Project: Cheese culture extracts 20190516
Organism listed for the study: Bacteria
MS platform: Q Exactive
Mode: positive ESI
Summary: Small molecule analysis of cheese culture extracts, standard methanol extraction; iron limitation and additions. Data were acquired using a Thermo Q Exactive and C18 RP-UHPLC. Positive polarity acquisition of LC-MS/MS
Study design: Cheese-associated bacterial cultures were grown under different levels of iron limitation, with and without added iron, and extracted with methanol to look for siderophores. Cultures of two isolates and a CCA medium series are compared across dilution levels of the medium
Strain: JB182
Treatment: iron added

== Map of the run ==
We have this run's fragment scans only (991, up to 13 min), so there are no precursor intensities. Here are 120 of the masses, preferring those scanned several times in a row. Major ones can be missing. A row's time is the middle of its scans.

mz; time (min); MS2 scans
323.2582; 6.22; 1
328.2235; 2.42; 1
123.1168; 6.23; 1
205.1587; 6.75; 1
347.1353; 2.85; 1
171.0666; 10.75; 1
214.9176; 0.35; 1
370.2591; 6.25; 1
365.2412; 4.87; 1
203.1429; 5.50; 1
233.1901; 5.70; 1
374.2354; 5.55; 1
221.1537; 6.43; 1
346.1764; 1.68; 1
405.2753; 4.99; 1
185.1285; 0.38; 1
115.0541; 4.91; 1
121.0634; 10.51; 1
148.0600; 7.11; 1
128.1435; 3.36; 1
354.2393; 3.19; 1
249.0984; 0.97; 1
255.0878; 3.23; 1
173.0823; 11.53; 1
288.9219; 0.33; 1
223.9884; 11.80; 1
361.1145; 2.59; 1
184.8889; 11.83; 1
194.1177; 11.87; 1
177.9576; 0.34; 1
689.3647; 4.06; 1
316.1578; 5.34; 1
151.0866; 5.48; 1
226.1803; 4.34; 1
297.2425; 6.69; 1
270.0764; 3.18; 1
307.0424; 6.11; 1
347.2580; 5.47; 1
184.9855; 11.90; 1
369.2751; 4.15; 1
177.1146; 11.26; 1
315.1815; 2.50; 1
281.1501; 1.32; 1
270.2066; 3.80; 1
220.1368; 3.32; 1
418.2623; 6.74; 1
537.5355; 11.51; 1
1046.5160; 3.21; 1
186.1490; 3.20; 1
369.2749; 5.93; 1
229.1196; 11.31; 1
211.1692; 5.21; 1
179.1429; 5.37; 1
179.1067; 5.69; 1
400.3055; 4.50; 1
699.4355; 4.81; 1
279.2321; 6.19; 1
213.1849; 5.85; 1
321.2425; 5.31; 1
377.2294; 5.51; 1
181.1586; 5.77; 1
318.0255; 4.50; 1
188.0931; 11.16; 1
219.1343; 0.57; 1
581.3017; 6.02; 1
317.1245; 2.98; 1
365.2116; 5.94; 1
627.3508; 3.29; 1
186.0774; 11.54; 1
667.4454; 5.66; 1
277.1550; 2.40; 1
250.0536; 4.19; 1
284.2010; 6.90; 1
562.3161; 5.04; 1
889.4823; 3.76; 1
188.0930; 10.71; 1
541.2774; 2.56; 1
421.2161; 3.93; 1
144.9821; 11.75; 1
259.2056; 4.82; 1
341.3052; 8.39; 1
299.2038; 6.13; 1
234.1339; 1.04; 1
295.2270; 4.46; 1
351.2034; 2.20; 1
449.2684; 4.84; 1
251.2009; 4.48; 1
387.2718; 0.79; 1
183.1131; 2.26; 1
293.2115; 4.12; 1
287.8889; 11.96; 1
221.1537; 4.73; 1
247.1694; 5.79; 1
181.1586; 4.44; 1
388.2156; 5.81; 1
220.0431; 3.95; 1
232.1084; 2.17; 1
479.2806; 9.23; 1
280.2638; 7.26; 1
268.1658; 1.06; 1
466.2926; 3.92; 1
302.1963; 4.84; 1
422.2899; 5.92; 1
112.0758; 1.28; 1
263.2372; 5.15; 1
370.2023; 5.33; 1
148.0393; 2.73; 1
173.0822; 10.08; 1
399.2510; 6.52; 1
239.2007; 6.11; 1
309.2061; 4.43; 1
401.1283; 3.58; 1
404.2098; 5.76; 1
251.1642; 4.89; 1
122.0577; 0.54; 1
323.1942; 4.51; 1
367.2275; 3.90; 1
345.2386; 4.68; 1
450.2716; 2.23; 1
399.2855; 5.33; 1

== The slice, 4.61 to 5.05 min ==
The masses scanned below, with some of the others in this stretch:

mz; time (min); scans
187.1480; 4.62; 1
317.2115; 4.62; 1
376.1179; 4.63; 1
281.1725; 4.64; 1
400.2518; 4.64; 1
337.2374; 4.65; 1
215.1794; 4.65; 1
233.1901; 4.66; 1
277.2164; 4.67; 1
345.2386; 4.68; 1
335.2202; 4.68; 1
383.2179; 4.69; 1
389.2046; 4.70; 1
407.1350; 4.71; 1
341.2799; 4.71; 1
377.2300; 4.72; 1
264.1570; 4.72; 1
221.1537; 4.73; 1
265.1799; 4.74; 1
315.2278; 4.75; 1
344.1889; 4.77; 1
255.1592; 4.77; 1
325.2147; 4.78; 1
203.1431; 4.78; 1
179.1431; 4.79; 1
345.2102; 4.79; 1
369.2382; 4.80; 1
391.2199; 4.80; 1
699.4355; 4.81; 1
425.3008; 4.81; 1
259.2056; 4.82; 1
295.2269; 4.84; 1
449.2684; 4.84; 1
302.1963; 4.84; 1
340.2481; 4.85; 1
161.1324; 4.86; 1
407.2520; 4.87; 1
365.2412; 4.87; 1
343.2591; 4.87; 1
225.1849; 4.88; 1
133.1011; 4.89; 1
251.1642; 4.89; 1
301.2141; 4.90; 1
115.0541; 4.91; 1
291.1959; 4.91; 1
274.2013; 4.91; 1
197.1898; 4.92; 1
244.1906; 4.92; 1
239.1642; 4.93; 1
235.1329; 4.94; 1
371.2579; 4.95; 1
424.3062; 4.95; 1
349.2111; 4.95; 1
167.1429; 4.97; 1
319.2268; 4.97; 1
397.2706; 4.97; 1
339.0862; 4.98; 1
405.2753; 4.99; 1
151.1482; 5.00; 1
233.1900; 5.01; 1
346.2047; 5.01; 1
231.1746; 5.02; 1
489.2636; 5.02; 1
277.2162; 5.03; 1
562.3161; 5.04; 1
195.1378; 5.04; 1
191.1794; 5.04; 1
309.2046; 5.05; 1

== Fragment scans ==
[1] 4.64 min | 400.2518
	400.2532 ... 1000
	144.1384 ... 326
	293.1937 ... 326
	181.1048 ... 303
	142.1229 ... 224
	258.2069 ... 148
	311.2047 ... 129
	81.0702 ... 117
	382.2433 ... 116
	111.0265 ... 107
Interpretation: Tentative composition C21H38NO4S+. Confidence 0.66.
Peaks:
- 81.0702 C6H9+
- 111.0265 C6H7S+
- 142.1229 C8H16NO+
- 144.1384 C8H18NO+
- 181.1048 C11H17S+
- 258.2069 C14H28NO3+
- 293.1937 C18H29OS+
- 311.2047 C18H31O2S+
- 400.2532 C21H38NO4S+ (precursor)

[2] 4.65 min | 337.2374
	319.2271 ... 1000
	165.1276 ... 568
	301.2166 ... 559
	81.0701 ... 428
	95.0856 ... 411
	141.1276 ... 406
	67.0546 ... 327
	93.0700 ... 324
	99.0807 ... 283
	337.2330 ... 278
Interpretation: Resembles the [M+H-2H2O]+ spectrum of FA 18:2;O3 (m/z 293.2111); the precursor differs by +C2H4O. Ion formula C20H33O4+. Treat the relationship as a lead only.
Peaks:
- 67.0546 C5H7+
- 81.0701 C6H9+
- 93.0700 C7H9+
- 95.0856 C7H11+
- 99.0807 C6H11O+
- 141.1276 C9H17O+
- 165.1276 C11H17O+
- 301.2166 C20H29O2+
- 319.2271 C20H31O3+

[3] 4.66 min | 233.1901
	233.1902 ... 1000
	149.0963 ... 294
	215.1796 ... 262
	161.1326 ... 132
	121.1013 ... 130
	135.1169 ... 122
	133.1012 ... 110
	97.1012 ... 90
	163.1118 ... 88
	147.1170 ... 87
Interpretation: Composition C16H25O+; not identified further. Confidence 1.00.
Peaks:
- 97.1012 C7H13+
- 121.1013 C9H13+
- 133.1012 C10H13+
- 135.1169 C10H15+
- 147.1170 C11H15+
- 149.0963 C10H13O+
- 161.1326 C12H17+
- 163.1118 C11H15O+
- 215.1796 C16H23+
- 233.1902 C16H25O+ (precursor)

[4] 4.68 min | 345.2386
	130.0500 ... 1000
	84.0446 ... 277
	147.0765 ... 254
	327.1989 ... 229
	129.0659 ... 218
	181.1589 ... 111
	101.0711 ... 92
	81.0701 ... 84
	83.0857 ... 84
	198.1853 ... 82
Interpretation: Likely formula C17H32N2O5 ([M+H]+, ion C17H33N2O5+). Confidence 0.98.
Peaks:
- 81.0701 C6H9+
- 83.0857 C6H11+
- 84.0446 C4H6NO+
- 101.0711 C4H9N2O+
- 129.0659 C5H9N2O2+
- 130.0500 C5H8NO3+
- 147.0765 C5H11N2O3+
- 181.1589 C12H21O+
- 198.1853 C12H24NO+
Structure candidates for C17H32N2O5 [M+H]+, most likely first:
- NC(=O)CCC(NC(=O)CCCCCCCCCCCO)C(=O)O (in silico) 8%
- 3-hydroxylauroyl glutamine, CCCCCCCCCC(O)CC(=O)NC(CCC(N)=O)C(=O)O (in silico) 8%
- CC(O)CCCCCCCCCC(=O)NC(CCC(N)=O)C(=O)O (in silico) 4%
- other 80%

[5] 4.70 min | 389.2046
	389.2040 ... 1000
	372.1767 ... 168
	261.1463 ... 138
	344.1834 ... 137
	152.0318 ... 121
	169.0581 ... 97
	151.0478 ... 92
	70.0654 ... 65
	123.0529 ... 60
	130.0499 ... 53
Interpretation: Tentative composition C19H30N2NaO5+. Confidence 0.82.
Peaks:
- 70.0654 C4H8N+
- 123.0529 C4H8N2NaO+
- 130.0499 C5H8NO3+
- 151.0478 C5H8N2NaO2+
- 152.0318 C5H7NNaO3+
- 169.0581 C5H10N2NaO3+
- 261.1463 C14H22NaO3+
- 344.1834 C18H27NNaO4+
- 389.2040 C19H30N2NaO5+ (precursor)

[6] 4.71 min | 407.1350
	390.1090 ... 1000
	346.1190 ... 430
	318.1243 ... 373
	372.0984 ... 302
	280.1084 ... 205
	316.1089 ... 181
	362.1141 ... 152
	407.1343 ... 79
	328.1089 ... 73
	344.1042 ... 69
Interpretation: Composition C21H19N4O5+; not identified further. Confidence 0.99.
Peaks:
- 280.1084 C16H14N3O2+
- 316.1089 C19H14N3O2+
- 318.1243 C19H16N3O2+
- 328.1089 C20H14N3O2+
- 344.1042 C20H14N3O3+
- 346.1190 C20H16N3O3+
- 362.1141 C20H16N3O4+
- 372.0984 C21H14N3O4+
- 390.1090 C21H16N3O5+
- 407.1343 C21H19N4O5+ (precursor)

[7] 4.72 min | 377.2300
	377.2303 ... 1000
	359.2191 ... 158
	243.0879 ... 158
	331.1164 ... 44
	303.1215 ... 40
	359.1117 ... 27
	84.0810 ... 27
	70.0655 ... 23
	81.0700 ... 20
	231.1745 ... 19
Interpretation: Precursor loses H2O to 359.2191. Fragments with one fitting formula: 84.0810 C5H10N+, 81.0700 C6H9+, 70.0655 C4H8N+.

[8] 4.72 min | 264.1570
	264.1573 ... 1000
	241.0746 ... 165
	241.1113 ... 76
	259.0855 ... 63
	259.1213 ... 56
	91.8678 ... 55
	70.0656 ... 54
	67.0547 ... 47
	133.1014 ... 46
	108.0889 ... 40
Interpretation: Composition C13H23NNaO3+; not identified further. Another ion of the same compound would help confirm this.

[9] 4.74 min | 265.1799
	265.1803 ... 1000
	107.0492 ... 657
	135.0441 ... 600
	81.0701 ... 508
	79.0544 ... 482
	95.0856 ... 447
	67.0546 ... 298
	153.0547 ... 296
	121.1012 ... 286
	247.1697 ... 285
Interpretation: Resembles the [M+H-H2O]+ spectrum of 2-(6-hydroxy-6-methyloctyl)-2H-furan-5-one (CCC(C)(O)CCCCCC1C=CC(=O)O1, m/z 209.1536); the precursor differs by +C3H4O. That gives C16H25O3+. The formula is firmer than the structure.
Peaks:
- 67.0546 C5H7+
- 79.0544 C6H7+
- 81.0701 C6H9+
- 95.0856 C7H11+
- 107.0492 C7H7O+
- 121.1012 C9H13+
- 153.0547 C8H9O3+
- 247.1697 C16H23O2+
- 265.1803 C16H25O3+ (precursor)

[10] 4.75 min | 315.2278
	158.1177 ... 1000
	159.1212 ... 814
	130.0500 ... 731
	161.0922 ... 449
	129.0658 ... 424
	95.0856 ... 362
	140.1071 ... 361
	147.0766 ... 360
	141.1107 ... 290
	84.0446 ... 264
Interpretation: Composition C16H31N2O4+; not identified further. Confidence 0.98.
Peaks:
- 84.0446 C4H6NO+
- 95.0856 C7H11+
- 129.0658 C5H9N2O2+
- 130.0500 C5H8NO3+
- 140.1071 C8H14NO+
- 147.0766 C5H11N2O3+
- 158.1177 C8H16NO2+
- 161.0922 C6H13N2O3+

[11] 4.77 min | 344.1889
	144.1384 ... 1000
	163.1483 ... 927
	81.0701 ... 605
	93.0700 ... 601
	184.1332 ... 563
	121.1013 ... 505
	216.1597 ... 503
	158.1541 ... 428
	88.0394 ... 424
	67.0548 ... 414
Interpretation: Tentative composition C17H30NO4S+. Confidence 0.88.
Peaks:
- 67.0548 C5H7+
- 81.0701 C6H9+
- 88.0394 C3H6NO2+
- 93.0700 C7H9+
- 121.1013 C9H13+
- 144.1384 C8H18NO+
- 158.1541 C9H20NO+
- 163.1483 C12H19+
- 184.1332 C10H18NO2+
- 216.1597 C11H22NO3+

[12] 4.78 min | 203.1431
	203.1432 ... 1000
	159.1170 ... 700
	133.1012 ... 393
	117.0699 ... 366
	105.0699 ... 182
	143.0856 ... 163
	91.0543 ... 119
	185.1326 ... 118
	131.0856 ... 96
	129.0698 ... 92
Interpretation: Composition C14H19O+; not identified further. Confidence 1.00.
Peaks:
- 91.0543 C7H7+
- 105.0699 C8H9+
- 117.0699 C9H9+
- 129.0698 C10H9+
- 131.0856 C10H11+
- 133.1012 C10H13+
- 143.0856 C11H11+
- 159.1170 C12H15+
- 185.1326 C14H17+
- 203.1432 C14H19O+ (precursor)

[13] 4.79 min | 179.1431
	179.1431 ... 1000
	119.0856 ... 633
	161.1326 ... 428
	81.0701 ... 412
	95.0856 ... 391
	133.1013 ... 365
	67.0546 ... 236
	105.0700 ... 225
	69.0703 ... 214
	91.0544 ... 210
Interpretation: Composition C12H19O+; not identified further. Confidence 1.00.
Peaks:
- 67.0546 C5H7+
- 69.0703 C5H9+
- 81.0701 C6H9+
- 91.0544 C7H7+
- 95.0856 C7H11+
- 105.0700 C8H9+
- 119.0856 C9H11+
- 133.1013 C10H13+
- 161.1326 C12H17+
- 179.1431 C12H19O+ (precursor)
Structure candidates for C12H18O [M+H]+, most likely first:
- 2-(cyclohexen-1-yl)cyclohexan-1-one, O=C1CCCCC1C1=CCCCC1 11%
- other 89%

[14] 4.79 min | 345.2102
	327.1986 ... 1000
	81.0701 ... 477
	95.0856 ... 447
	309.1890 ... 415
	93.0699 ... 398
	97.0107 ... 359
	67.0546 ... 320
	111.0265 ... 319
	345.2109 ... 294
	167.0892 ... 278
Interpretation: Precursor loses 2 H2O to 309.1890. Fragments with one fitting formula: 95.0856 C7H11+, 93.0699 C7H9+, 81.0701 C6H9+, 67.0546 C5H7+.

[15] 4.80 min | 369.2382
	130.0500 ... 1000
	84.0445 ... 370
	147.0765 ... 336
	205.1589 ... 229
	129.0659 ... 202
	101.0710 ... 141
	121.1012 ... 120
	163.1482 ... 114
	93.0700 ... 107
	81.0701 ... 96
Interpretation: Composition C19H33N2O5+; not identified further. Confidence 0.99.
Peaks:
- 81.0701 C6H9+
- 84.0445 C4H6NO+
- 93.0700 C7H9+
- 101.0710 C4H9N2O+
- 121.1012 C9H13+
- 129.0659 C5H9N2O2+
- 130.0500 C5H8NO3+
- 147.0765 C5H11N2O3+
- 163.1482 C12H19+
- 205.1589 C14H21O+

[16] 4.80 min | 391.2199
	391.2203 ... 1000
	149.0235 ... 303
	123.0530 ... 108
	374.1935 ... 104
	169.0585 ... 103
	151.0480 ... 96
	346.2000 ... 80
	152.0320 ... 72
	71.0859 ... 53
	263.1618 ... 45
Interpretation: Likely formula C19H32N2O5 ([M+Na]+, ion C19H32N2NaO5+). Confidence 0.83.
Peaks:
- 71.0859 C5H11+
- 123.0530 C4H8N2NaO+
- 149.0235 C8H5O3+
- 151.0480 C5H8N2NaO2+
- 152.0320 C5H7NNaO3+
- 169.0585 C5H10N2NaO3+
- 263.1618 C14H24NaO3+
- 346.2000 C18H29NNaO4+
- 374.1935 C19H29NNaO5+
- 391.2203 C19H32N2NaO5+ (precursor)

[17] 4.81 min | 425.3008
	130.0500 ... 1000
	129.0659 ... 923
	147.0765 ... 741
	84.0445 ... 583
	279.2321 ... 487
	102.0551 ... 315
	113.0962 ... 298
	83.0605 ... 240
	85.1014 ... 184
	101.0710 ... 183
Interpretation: Likely formula C23H40N2O5 ([M+H]+, ion C23H41N2O5+). Confidence 0.87.
Peaks:
- 83.0605 C4H7N2+
- 84.0445 C4H6NO+
- 85.1014 C6H13+
- 101.0710 C4H9N2O+
- 102.0551 C4H8NO2+
- 113.0962 C7H13O+
- 129.0659 C5H9N2O2+
- 130.0500 C5H8NO3+
- 147.0765 C5H11N2O3+
- 279.2321 C18H31O2+

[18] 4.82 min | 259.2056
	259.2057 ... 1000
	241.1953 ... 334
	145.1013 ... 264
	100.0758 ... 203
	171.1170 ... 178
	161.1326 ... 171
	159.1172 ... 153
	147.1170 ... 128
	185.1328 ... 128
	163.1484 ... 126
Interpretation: Composition C18H27O+; not identified further. Confidence 1.00.
Peaks:
- 145.1013 C11H13+
- 147.1170 C11H15+
- 159.1172 C12H15+
- 161.1326 C12H17+
- 163.1484 C12H19+
- 171.1170 C13H15+
- 185.1328 C14H17+
- 241.1953 C18H25+
- 259.2057 C18H27O+ (precursor)

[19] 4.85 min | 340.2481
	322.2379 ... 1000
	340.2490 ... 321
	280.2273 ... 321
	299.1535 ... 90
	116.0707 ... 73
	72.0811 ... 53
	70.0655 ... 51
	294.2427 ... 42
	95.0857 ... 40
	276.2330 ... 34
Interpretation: Likely formula C19H33NO4 ([M+H]+, ion C19H34NO4+). Confidence 0.76.
Peaks:
- 70.0655 C4H8N+
- 72.0811 C4H10N+
- 116.0707 C5H10NO2+
- 280.2273 C17H30NO2+
- 294.2427 C18H32NO2+
- 322.2379 C19H32NO3+
- 340.2490 C19H34NO4+ (precursor)

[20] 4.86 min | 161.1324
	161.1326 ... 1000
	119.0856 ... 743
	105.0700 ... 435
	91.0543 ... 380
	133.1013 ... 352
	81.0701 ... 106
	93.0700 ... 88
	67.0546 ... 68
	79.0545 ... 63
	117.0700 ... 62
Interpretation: Composition C12H17+; not identified further. Confidence 0.99.
Peaks:
- 67.0546 C5H7+
- 79.0545 C6H7+
- 81.0701 C6H9+
- 91.0543 C7H7+
- 93.0700 C7H9+
- 105.0700 C8H9+
- 117.0700 C9H9+
- 119.0856 C9H11+
- 133.1013 C10H13+
- 161.1326 C12H17+ (precursor)

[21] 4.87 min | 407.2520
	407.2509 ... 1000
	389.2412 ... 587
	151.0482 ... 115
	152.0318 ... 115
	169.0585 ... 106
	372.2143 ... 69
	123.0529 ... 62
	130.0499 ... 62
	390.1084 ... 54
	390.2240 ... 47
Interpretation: Likely formula C20H36N2O5 ([M+Na]+, ion C20H36N2NaO5+). Confidence 0.99.
Peaks:
- 123.0529 C4H8N2NaO+
- 130.0499 C5H8NO3+
- 151.0482 C5H8N2NaO2+
- 152.0318 C5H7NNaO3+
- 169.0585 C5H10N2NaO3+
- 389.2412 C20H34N2NaO4+
- 407.2509 C20H36N2NaO5+ (precursor)

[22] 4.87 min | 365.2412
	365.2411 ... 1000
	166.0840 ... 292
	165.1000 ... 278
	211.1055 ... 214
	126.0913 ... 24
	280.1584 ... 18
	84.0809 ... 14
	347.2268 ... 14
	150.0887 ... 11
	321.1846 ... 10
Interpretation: Likely formula C18H34N2O4 ([M+Na]+, ion C18H34N2NaO4+). Confidence 1.00. Likely class: Carboxylic acids and derivatives.
Peaks:
- 84.0809 C5H10N+
- 126.0913 C7H12NO+
- 165.1000 C7H14N2NaO+
- 166.0840 C7H13NNaO2+
- 211.1055 C8H16N2NaO3+
- 365.2411 C18H34N2NaO4+ (precursor)
Structure candidates for C18H34N2O4 [M+Na]+, most likely first:
- CCCCCCCCCC(=O)NC(CCCCNC(C)=O)C(=O)O (in silico) 23%
- other 77%

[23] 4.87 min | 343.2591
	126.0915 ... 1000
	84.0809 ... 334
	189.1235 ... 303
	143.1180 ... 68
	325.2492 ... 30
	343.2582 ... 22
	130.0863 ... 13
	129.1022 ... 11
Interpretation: Elutes with scan 22, and together they fit one molecule, C18H34N2O4, as [M+Na]+ there and [M+H]+ here. So this ion is probably C18H35N2O4+.
Peaks:
- 84.0809 C5H10N+
- 126.0915 C7H12NO+
- 143.1180 C7H15N2O+
- 189.1235 C8H17N2O3+
- 343.2582 C18H35N2O4+ (precursor)
Structure candidates for C18H34N2O4 [M+H]+, most likely first:
- CCCCCCCCCC(=O)NC(CCCCNC(C)=O)C(=O)O (in silico) 17%
- CCCCCCCCCC(=O)NCCCCC(NC(C)=O)C(=O)O (in silico) 6%
- other 77%

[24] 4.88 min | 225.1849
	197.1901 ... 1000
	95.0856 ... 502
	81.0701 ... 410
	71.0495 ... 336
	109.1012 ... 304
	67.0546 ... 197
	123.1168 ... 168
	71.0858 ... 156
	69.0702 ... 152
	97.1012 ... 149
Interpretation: Composition C14H25O2+; not identified further. Confidence 1.00.
Peaks:
- 67.0546 C5H7+
- 69.0702 C5H9+
- 71.0495 C4H7O+
- 71.0858 C5H11+
- 81.0701 C6H9+
- 95.0856 C7H11+
- 97.1012 C7H13+
- 109.1012 C8H13+
- 123.1168 C9H15+
- 197.1901 C13H25O+

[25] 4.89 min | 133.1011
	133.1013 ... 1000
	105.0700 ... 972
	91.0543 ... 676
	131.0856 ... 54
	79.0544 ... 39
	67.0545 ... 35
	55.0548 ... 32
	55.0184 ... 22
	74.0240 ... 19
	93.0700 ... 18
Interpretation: Composition C10H13+; not identified further. Confidence 1.00.
Peaks:
- 79.0544 C6H7+
- 91.0543 C7H7+
- 105.0700 C8H9+
- 133.1013 C10H13+ (precursor)

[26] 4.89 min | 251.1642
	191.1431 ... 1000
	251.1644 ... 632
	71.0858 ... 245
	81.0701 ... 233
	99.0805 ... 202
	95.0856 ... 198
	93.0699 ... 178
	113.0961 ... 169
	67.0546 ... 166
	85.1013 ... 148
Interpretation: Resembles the [M+H-H2O]+ spectrum of 2-(6-hydroxy-6-methyloctyl)-2H-furan-5-one (CCC(C)(O)CCCCCC1C=CC(=O)O1, m/z 209.1536); the precursor differs by +C2H2O. That gives C15H23O3+. The link is tentative.
Peaks:
- 67.0546 C5H7+
- 71.0858 C5H11+
- 81.0701 C6H9+
- 93.0699 C7H9+
- 95.0856 C7H11+
- 99.0805 C6H11O+
- 113.0961 C7H13O+
- 191.1431 C13H19O+
- 251.1644 C15H23O3+ (precursor)

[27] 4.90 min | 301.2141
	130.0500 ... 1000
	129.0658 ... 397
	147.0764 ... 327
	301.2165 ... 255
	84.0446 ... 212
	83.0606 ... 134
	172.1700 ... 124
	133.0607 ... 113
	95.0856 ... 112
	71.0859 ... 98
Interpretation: Composition C18H30NaO2+; not identified further. Another ion of the same compound would help confirm this. Much of the strong signal is not assigned to this ion.

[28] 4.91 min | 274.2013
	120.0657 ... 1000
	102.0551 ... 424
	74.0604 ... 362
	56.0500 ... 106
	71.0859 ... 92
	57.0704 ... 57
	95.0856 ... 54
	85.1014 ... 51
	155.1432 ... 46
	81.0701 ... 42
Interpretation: Likely formula C14H27NO4 ([M+H]+, ion C14H28NO4+). Confidence 1.00.
Peaks:
- 56.0500 C3H6N+
- 57.0704 C4H9+
- 71.0859 C5H11+
- 74.0604 C3H8NO+
- 81.0701 C6H9+
- 85.1014 C6H13+
- 95.0856 C7H11+
- 102.0551 C4H8NO2+
- 120.0657 C4H10NO3+
- 155.1432 C10H19O+
Structure candidates for C14H27NO4 [M+H]+, most likely first:
- Thr-C10:0, CCCCCCCCCC(=O)NC(C(=O)O)C(C)O (in silico) 11%
- other 89%

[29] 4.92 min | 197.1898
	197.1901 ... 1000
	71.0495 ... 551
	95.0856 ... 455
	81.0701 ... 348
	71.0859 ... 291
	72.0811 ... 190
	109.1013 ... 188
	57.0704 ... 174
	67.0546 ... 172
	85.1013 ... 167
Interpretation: Fragments with one fitting formula: 109.1013 C8H13+, 95.0856 C7H11+, 85.1013 C6H13+, 81.0701 C6H9+, 71.0859 C5H11+, 71.0495 C4H7O+, 67.0546 C5H7+, 57.0704 C4H9+.

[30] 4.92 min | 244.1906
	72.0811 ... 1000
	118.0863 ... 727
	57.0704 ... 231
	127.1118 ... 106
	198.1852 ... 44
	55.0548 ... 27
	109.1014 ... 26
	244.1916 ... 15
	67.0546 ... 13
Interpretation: Likely formula C13H25NO3 ([M+H]+, ion C13H26NO3+). Confidence 1.00.
Peaks:
- 57.0704 C4H9+
- 72.0811 C4H10N+
- 118.0863 C5H12NO2+
- 127.1118 C8H15O+
- 198.1852 C12H24NO+
- 244.1916 C13H26NO3+ (precursor)
Structure candidates for C13H25NO3 [M+H]+, most likely first:
- 2-(octanoylamino)pentanoic acid, CCCCCCCC(=O)NC(CCC)C(=O)O 43%
- Val-C8:0, CCCCCCCC(=O)NC(C(=O)O)C(C)C 11%
- other 46%

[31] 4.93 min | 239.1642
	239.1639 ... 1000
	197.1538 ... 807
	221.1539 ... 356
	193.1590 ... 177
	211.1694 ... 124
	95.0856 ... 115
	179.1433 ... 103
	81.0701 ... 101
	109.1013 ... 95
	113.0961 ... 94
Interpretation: Composition C14H23O3+; not identified further. Confidence 1.00.
Peaks:
- 81.0701 C6H9+
- 95.0856 C7H11+
- 109.1013 C8H13+
- 113.0961 C7H13O+
- 179.1433 C12H19O+
- 193.1590 C13H21O+
- 197.1538 C12H21O2+
- 211.1694 C13H23O2+
- 221.1539 C14H21O2+
- 239.1639 C14H23O3+ (precursor)

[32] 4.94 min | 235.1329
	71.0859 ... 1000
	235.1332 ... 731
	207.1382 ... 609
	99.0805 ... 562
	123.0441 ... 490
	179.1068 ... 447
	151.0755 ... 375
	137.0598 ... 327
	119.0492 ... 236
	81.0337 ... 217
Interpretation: Composition C14H19O3+; not identified further. Confidence 0.99.
Peaks:
- 71.0859 C5H11+
- 81.0337 C5H5O+
- 99.0805 C6H11O+
- 119.0492 C8H7O+
- 123.0441 C7H7O2+
- 137.0598 C8H9O2+
- 151.0755 C9H11O2+
- 179.1068 C11H15O2+
- 207.1382 C13H19O2+
- 235.1332 C14H19O3+ (precursor)

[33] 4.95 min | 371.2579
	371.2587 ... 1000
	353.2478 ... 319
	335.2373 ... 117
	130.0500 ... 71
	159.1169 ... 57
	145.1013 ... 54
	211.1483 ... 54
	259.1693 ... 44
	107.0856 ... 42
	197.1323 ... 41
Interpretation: Composition C24H35O3+; not identified further. Confidence 1.00. Likely class: Steroids and steroid derivatives.
Peaks:
- 107.0856 C8H11+
- 145.1013 C11H13+
- 159.1169 C12H15+
- 197.1323 C15H17+
- 211.1483 C16H19+
- 259.1693 C17H23O2+
- 335.2373 C24H31O+
- 353.2478 C24H33O2+
- 371.2587 C24H35O3+ (precursor)

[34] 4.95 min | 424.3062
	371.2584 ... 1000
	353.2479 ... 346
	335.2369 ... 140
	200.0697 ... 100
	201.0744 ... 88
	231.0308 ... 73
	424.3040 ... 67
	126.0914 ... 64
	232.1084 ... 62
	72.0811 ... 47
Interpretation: [M+NH4]+ of C24H38O5; best candidate, uncertain: 3-Dehydrocholic acid, CC(CCC(=O)O)C1CCC2C3C(O)CC4CC(=O)CCC4(C)C3CC(O)C12C. Confidence 0.61.
Peaks:
- 335.2369 C24H31O+
- 353.2479 C24H33O2+
- 371.2584 C24H35O3+
- 424.3040 C24H42NO5+ (precursor)
Structure candidates for C24H38O5 [M+NH4]+, most likely first:
- 3-Dehydrocholic acid, CC(CCC(=O)O)C1CCC2C3C(O)CC4CC(=O)CCC4(C)C3CC(O)C12C 61%
- CC(CCC(=O)O)C1CCC2C3CCC4CC(O)CC(=O)C4(C)C3CC(O)C12C 5%
- 6beta,12alpha-Dihydroxy-3-oxo-5beta-cholan-24-oic Acid, CC(CCC(=O)O)C1CCC2C3CC(O)C4CC(=O)CCC4(C)C3CC(O)C12C 4%
- other 30%

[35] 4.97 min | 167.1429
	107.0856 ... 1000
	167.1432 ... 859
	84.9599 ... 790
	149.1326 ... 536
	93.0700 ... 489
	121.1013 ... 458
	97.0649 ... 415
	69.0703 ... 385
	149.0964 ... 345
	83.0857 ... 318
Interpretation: Composition C11H19O+; not identified further. Confidence 1.00.
Peaks:
- 69.0703 C5H9+
- 83.0857 C6H11+
- 93.0700 C7H9+
- 97.0649 C6H9O+
- 107.0856 C8H11+
- 121.1013 C9H13+
- 149.1326 C11H17+
- 167.1432 C11H19O+ (precursor)

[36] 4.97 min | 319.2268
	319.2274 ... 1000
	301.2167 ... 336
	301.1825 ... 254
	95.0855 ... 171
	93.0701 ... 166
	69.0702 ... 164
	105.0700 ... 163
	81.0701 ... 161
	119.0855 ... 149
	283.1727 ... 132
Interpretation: [M+H-H2O]+ of C20H32O4, probably Prostaglandin A1, CCCCCC(O)C=CC1C=CC(=O)C1CCCCCCC(=O)O. Confidence 0.76.
Peaks:
- 69.0702 C5H9+
- 81.0701 C6H9+
- 93.0701 C7H9+
- 95.0855 C7H11+
- 105.0700 C8H9+
- 119.0855 C9H11+
- 301.2167 C20H29O2+
- 319.2274 C20H31O3+ (precursor)
Structure candidates for C20H32O4 [M+H-H2O]+, most likely first:
- Prostaglandin A1, CCCCCC(O)C=CC1C=CC(=O)C1CCCCCCC(=O)O 76%
- CCCCCC(O)C=CC1=C(CCCCCCC(=O)O)CCC1=O 8%
- CCCCCC1=C(C=CC(O)CCCCCCC(=O)O)CCC1=O 4%
- CCCCCC(O)C=CC1CC(=O)C=C1CCCCCCC(=O)O 3%
- other 9%

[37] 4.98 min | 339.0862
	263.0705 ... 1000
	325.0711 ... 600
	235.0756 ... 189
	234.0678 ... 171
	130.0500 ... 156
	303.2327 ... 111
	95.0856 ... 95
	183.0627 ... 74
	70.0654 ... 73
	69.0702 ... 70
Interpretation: Fragments with one fitting formula: 130.0500 C5H8NO3+, 95.0856 C7H11+, 70.0654 C4H8N+, 69.0702 C5H9+.

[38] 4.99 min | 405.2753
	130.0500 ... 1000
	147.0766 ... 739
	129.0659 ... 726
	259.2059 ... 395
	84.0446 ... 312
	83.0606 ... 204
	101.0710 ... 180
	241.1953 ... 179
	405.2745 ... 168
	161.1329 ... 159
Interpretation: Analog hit: FA 20:4 amide of glutamine | [M+H]+ | delta -28.0313 | -C2H4. Ion C23H37N2O4+, neutral C23H36N2O4. Most simply C2H4 fewer (chain two carbons shorter), position undetermined. Treat the relationship as a lead only.
Peaks:
- 83.0606 C4H7N2+
- 84.0446 C4H6NO+
- 101.0710 C4H9N2O+
- 129.0659 C5H9N2O2+
- 130.0500 C5H8NO3+
- 147.0766 C5H11N2O3+
- 161.1329 C12H17+
- 241.1953 C18H25+
- 259.2059 C18H27O+
- 405.2745 C23H37N2O4+ (precursor)

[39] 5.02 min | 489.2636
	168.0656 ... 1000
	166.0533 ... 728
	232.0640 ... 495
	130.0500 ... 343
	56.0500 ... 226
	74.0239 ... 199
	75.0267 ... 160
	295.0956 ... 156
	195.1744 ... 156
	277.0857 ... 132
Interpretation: Tentative formulas, best first: C23H41N2O7S+ 0.16. Fragments with one fitting formula: 168.0656 C8H10NO3+, 130.0500 C5H8NO3+, 74.0239 C2H4NO2+, 56.0500 C3H6N+.

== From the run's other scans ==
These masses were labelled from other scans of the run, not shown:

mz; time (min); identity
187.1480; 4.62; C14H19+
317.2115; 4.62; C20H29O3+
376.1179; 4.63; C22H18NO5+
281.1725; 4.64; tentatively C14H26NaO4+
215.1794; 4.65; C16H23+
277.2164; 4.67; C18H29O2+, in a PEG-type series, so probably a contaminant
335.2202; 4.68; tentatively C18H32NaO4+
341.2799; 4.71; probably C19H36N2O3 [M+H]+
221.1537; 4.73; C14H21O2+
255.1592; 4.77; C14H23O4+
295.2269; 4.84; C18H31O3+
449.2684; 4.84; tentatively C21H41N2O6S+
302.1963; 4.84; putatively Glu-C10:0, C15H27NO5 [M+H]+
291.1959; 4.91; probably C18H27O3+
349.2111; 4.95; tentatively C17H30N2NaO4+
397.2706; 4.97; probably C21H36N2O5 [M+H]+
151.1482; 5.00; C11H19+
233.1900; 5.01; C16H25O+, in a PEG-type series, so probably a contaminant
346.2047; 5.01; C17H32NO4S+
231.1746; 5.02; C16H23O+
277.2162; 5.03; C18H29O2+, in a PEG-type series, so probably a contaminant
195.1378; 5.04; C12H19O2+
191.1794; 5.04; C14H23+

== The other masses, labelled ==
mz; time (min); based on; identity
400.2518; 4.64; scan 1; tentatively C21H38NO4S+
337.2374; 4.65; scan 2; C20H33O4+
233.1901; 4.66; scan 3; C16H25O+, in a PEG-type series, so probably a contaminant
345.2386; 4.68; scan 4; probably C17H32N2O5 [M+H]+
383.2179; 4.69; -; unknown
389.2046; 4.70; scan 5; tentatively C19H30N2NaO5+
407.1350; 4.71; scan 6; C21H19N4O5+
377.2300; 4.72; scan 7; unknown
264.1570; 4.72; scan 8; probably C13H23NNaO3+
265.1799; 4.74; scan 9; C16H25O3+
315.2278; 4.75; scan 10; C16H31N2O4+
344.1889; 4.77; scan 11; tentatively C17H30NO4S+
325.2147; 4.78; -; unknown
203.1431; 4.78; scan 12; C14H19O+
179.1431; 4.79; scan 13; C12H19O+
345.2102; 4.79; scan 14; unknown
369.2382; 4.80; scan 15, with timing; probably [M+H]+ of the molecule that gives 391.2199 (C19H32N2O5)
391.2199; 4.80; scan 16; probably C19H32N2O5 [M+Na]+
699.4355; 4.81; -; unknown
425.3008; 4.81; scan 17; probably C23H40N2O5 [M+H]+
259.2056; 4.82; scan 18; C18H27O+
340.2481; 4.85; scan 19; probably C19H33NO4 [M+H]+
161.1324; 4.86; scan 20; C12H17+
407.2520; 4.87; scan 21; probably C20H36N2O5 [M+Na]+
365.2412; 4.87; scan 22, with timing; probably [M+Na]+ of the molecule that gives 343.2591 (C18H34N2O4)
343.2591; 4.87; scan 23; probably C18H34N2O4 [M+H]+
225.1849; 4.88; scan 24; C14H25O2+
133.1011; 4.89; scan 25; C10H13+
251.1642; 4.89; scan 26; C15H23O3+
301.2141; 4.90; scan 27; probably C18H30NaO2+ (the spectrum may be mixed)
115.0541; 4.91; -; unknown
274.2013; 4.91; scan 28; probably C14H27NO4 [M+H]+
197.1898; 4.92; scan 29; unknown
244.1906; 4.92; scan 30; probably C13H25NO3 [M+H]+
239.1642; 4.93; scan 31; C14H23O3+
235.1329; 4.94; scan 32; C14H19O3+
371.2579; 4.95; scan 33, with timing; probably [M+H-2H2O]+ of the molecule that gives 424.3062 (tentatively 3-Dehydrocholic acid)
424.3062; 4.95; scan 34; tentatively 3-Dehydrocholic acid, C24H38O5 [M+NH4]+
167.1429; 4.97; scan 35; C11H19O+
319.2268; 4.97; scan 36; likely Prostaglandin A1, C20H32O4 [M+H-H2O]+
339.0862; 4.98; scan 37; unknown
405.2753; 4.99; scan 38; probably C23H36N2O4 [M+H]+
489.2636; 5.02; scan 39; unknown
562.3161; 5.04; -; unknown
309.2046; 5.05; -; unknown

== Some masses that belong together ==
- At 4.80 min, 2 masses probably come from one molecule, C19H32N2O5: 391.2199 [M+Na]+ and 369.2382 [M+H]+.
- At 4.87 min, 2 masses probably come from one molecule, C18H34N2O4: 343.2591 [M+H]+ and 365.2412 [M+Na]+.
- At 4.95 min, 2 masses probably come from one molecule, tentatively 3-Dehydrocholic acid (C24H38O5): 424.3062 [M+NH4]+ and 371.2579 [M+H-2H2O]+.